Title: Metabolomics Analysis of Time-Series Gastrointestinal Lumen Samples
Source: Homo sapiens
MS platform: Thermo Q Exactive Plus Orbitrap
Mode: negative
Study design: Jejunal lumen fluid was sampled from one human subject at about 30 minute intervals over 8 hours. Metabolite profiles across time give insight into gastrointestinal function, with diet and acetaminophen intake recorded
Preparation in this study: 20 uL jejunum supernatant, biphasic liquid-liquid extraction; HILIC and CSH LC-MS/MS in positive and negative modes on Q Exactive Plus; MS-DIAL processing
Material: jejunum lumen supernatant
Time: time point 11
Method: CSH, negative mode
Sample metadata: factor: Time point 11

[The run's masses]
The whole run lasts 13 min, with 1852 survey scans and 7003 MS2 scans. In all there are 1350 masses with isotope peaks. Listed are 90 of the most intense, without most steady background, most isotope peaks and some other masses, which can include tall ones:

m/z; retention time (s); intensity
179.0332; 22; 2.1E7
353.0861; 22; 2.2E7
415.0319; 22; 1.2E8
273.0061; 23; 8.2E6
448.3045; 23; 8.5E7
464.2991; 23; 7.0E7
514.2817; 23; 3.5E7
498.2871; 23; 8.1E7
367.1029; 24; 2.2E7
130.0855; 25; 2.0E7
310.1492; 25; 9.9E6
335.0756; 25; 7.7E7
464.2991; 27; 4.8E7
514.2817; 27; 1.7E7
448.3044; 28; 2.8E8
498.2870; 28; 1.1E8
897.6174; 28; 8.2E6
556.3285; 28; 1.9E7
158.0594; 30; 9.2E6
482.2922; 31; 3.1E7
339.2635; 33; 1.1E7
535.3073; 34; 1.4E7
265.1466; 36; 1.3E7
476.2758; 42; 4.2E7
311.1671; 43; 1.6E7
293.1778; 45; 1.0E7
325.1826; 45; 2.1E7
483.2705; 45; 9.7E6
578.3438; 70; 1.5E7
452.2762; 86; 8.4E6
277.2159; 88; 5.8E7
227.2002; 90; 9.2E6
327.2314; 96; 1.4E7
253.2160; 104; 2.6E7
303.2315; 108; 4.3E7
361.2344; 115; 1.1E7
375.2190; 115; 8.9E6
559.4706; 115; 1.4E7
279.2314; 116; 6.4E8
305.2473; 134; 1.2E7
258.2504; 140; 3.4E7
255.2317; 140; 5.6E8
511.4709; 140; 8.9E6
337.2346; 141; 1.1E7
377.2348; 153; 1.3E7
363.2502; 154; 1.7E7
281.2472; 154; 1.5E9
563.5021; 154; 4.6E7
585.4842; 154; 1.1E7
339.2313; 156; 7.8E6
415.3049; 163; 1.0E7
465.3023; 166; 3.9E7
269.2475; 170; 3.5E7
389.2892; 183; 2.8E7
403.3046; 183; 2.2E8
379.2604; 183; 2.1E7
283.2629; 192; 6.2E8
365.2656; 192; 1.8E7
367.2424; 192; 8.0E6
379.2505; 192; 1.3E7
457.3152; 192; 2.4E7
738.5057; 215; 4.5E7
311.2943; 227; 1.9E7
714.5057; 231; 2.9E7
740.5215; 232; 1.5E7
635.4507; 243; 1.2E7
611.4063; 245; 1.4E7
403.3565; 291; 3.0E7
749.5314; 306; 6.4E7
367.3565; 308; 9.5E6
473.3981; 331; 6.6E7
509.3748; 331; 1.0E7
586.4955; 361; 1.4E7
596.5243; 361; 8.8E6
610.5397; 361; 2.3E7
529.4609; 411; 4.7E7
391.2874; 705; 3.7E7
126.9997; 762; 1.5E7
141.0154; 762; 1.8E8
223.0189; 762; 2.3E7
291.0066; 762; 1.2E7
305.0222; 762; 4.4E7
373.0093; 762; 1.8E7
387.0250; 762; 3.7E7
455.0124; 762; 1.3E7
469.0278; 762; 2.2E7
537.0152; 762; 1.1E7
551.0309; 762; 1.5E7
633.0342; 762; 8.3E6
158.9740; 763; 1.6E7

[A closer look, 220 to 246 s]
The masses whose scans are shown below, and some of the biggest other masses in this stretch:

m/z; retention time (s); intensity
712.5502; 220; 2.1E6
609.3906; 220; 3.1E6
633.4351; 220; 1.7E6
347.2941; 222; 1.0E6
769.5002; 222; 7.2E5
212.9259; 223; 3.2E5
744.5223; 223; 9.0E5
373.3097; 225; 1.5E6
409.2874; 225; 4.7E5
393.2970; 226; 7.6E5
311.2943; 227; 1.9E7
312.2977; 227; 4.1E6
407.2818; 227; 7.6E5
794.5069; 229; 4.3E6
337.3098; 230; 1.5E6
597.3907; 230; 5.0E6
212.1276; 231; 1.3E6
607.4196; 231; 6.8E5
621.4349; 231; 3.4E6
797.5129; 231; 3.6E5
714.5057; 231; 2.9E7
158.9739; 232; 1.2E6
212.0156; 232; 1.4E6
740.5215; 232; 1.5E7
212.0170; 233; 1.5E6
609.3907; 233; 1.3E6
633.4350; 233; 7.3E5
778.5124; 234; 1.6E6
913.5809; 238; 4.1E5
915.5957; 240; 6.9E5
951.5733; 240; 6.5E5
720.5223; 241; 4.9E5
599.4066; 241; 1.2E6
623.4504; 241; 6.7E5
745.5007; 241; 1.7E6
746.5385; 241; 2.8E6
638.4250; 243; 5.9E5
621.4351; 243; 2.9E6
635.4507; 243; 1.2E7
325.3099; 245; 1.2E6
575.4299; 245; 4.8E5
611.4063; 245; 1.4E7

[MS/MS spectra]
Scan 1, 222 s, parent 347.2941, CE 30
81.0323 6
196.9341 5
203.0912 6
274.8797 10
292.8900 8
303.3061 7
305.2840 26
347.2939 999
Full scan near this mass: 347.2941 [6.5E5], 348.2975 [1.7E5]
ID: C23H39O2-; most likely C23H40O2 as [M-H]-. No structure assigned.

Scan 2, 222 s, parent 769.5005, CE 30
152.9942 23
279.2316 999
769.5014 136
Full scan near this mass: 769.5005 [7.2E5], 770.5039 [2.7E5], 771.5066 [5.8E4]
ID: C42H74O10P-; most likely C42H75O10P as [M-H]-. No structure assigned. Estimated probability 0.72.
Peak formulas, by exact mass:
m/z 279.2316 C18H31O2-
m/z 769.5014 C42H74O10P- (precursor)

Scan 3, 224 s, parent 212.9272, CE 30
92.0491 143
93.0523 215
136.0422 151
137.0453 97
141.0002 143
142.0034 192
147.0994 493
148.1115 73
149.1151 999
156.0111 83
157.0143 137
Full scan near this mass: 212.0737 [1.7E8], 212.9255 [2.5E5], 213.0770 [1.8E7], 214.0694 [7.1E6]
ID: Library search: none. No formula scored well. The spectrum may be mixed.

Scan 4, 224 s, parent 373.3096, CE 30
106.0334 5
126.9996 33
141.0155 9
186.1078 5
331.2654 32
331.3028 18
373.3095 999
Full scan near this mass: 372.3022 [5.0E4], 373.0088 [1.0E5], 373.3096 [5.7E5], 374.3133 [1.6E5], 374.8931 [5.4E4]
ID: Ion formula probably C25H41O2-. A better scan would help confirm this.

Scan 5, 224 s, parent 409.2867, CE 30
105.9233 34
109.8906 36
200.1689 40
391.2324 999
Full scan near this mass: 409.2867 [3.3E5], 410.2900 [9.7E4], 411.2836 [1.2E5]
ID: Ion formula probably C25H42ClO2-. Another ion of the same compound would help confirm this. Some main peaks are unassigned, so the spectrum may be mixed.

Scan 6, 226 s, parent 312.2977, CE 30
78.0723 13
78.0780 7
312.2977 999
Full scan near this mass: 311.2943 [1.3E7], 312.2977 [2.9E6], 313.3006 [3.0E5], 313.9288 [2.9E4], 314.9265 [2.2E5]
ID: Ion formula probably C20H39O2-. What was isolated is the M+1 isotope of that ion.

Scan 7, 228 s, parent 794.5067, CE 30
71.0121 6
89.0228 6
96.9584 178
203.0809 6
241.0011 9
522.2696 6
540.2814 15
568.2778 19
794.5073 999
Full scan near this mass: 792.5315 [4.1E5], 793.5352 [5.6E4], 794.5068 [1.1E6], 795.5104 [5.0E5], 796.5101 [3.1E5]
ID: C40H76NO12S-; most likely C40H77NO12S as [M-H]-. No structure assigned. Estimated probability 0.98.
Peak formulas, by exact mass:
m/z 96.9584 HO4S-
m/z 241.0011 C6H9O8S-
m/z 540.2814 C24H46NO10S-
m/z 568.2778 C25H46NO11S-
m/z 794.5073 C40H76NO12S- (precursor)

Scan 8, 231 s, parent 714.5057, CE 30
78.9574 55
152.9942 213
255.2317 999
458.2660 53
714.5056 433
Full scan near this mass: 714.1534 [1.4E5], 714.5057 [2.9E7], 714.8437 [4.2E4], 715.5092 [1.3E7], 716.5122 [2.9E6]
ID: Ion formula C39H73NO8P-; adduct and structure open. Estimated probability 0.99.
Peak formulas, by exact mass:
m/z 78.9574 O3P-
m/z 152.9942 C3H6O5P-
m/z 255.2317 C16H31O2-
m/z 458.2660 C23H41NO6P-
m/z 714.5056 C39H73NO8P- (precursor)

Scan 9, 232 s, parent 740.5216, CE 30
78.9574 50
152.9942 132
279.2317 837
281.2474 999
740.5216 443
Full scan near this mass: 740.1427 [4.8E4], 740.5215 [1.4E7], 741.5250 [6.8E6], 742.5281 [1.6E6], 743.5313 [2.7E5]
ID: C41H75NO8P-; most likely C41H76NO8P as [M-H]-. No structure assigned. Estimated probability 0.99.
Peak formulas, by exact mass:
m/z 78.9574 O3P-
m/z 152.9942 C3H6O5P-
m/z 279.2317 C18H31O2-
m/z 281.2474 C18H33O2-
m/z 740.5216 C41H75NO8P- (precursor)

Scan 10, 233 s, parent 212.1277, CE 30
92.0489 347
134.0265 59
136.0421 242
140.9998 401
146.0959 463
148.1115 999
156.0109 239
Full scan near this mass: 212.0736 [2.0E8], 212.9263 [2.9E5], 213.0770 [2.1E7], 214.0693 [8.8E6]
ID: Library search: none. No formula scored well. Precursor loses CH2O2 + H2O to 148.1115. The spectrum may be mixed.

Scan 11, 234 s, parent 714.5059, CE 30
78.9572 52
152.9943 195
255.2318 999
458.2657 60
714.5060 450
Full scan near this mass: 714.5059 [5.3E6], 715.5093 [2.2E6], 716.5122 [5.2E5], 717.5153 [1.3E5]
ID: C39H73NO8P-; most likely C39H74NO8P as [M-H]-. No structure assigned. Estimated probability 0.99.
Chance of each structure for C39H74NO8P [M-H]-:
LNAPE 16:0/N-18:2, CCCCCC=CCC=CCCCCCCCC(=O)NCCOP(=O)(O)OCC(O)COC(=O)CCCCCCCCCCCCCCC (17%)
CCCC=CCC=CCCCCCCCC(=O)NCCOP(=O)(O)OCC(O)COC(=O)CCCCCCCCCCCCCCCCC (4%)
CCCCC=CCC=CCCCCCCCC(=O)NCCOP(=O)(O)OCC(O)COC(=O)CCCCCCCCCCCCCCCC (4%)
CCCCCCC=CCC=CCCCCCCCC(=O)NCCOP(=O)(O)OCC(O)COC(=O)CCCCCCCCCCCCCC (4%)
other (71%)
Peak formulas, by exact mass:
m/z 152.9943 C3H6O5P-
m/z 255.2318 C16H31O2-
m/z 458.2657 C23H41NO6P-
m/z 714.5060 C39H73NO8P- (precursor)

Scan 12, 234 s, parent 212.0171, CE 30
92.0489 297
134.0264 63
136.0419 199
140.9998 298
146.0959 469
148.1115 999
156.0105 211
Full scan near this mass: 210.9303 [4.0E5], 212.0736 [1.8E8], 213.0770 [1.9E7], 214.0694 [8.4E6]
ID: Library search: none. No formula scored well. The spectrum may be mixed.

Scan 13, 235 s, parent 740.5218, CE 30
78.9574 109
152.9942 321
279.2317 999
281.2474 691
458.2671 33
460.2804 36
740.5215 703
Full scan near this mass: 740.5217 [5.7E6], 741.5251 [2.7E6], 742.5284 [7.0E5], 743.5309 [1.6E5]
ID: Tentatively the lipid PE 36:3 (C41H76NO8P, [M-H]-). Estimated probability 0.55.
Peak formulas, by exact mass:
m/z 78.9574 O3P-
m/z 152.9942 C3H6O5P-
m/z 279.2317 C18H31O2-
m/z 281.2474 C18H33O2-
m/z 740.5215 C41H75NO8P- (precursor)

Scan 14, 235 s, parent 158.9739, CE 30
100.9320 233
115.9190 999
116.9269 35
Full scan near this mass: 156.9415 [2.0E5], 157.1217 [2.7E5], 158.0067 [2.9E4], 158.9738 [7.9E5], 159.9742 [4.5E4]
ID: Reads as inorganic or metal-containing ion. Estimated probability 0.80.

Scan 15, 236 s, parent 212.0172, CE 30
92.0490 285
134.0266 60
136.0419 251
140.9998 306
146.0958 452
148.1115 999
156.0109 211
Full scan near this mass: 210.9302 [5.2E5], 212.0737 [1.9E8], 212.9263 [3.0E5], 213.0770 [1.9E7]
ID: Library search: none. No formula scored well. The spectrum may be mixed.

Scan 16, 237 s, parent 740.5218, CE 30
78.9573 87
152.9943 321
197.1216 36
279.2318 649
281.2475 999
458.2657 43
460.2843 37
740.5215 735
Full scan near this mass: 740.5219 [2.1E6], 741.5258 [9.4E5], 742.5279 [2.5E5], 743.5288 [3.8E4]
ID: Tentatively the lipid PE 36:3 (C41H76NO8P, [M-H]-). Estimated probability 0.55.
Peak formulas, by exact mass:
m/z 152.9943 C3H6O5P-
m/z 279.2318 C18H31O2-
m/z 281.2475 C18H33O2-
m/z 458.2657 C23H41NO6P-
m/z 740.5215 C41H75NO8P- (precursor)

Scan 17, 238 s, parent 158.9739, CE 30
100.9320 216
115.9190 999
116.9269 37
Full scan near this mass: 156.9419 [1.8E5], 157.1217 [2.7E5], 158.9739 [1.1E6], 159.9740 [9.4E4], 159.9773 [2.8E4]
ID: Reads as inorganic or metal-containing ion. Estimated probability 0.80.

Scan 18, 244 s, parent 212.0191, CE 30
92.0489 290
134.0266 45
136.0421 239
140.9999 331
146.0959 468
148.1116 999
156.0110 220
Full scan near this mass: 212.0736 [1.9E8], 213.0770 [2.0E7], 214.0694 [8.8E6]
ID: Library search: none. No formula scored well. The spectrum may be mixed.

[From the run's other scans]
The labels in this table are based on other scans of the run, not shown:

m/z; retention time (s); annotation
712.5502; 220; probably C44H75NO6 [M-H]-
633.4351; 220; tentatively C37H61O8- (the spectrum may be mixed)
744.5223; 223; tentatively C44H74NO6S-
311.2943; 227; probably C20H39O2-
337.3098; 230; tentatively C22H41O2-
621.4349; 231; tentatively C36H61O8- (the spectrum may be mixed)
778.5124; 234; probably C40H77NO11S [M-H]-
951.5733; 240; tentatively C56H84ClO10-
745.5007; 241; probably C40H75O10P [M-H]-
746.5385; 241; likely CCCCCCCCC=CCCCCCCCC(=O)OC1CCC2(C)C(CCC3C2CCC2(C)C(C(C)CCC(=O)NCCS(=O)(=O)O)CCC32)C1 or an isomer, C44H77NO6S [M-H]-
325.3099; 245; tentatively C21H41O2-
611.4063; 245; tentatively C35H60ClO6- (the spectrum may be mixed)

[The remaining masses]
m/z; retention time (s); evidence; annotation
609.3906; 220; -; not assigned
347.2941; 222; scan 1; probably C23H40O2 [M-H]-
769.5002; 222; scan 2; probably C42H75O10P [M-H]-
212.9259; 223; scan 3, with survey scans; probably an isotope peak of 210.9302
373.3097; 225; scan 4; tentatively C25H41O2-
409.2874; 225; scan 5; tentatively C25H42ClO2- (the spectrum may be mixed)
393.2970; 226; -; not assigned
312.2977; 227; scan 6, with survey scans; probably an isotope peak of 311.2943
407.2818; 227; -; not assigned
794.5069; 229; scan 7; probably C40H77NO12S [M-H]-
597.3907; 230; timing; probably [M+Cl]- of the molecule that gives 621.4349 (tentatively C34H58O6)
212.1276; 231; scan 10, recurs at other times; not assigned (perhaps background, or a peak's tail)
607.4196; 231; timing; probably [M+HCOO]- of the molecule that gives 621.4349 (tentatively C34H58O6)
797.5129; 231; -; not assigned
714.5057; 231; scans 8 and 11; probably C39H74NO8P [M-H]-
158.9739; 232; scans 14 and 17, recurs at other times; probably an inorganic or metal-containing ion (perhaps background, or a peak's tail)
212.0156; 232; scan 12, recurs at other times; not assigned (perhaps background, or a peak's tail)
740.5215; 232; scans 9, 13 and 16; tentatively PE 36:3, C41H76NO8P [M-H]-
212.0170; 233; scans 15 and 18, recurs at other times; not assigned (perhaps background, or a peak's tail)
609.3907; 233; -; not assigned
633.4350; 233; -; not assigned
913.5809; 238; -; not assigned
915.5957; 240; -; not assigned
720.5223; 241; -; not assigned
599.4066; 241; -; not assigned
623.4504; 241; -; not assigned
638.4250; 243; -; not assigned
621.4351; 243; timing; probably [M+HCOO]- of the molecule that gives 611.4063 (tentatively C35H60O6)
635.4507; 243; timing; probably [M+CH3COO]- of the molecule that gives 611.4063 (tentatively C35H60O6)
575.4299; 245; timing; probably [M-H]- of the molecule that gives 611.4063 (tentatively C35H60O6)

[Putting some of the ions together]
- At 231 s, 3 masses probably come from one molecule, C34H58O6: 621.4349 [M+CH3COO]-, 607.4196 [M+HCOO]- and 597.3907 [M+Cl]-.
- At 245 s, 4 masses probably come from one molecule, C35H60O6: 611.4063 [M+Cl]-, 575.4299 [M-H]-, 621.4351 [M+HCOO]- and 635.4507 [M+CH3COO]-.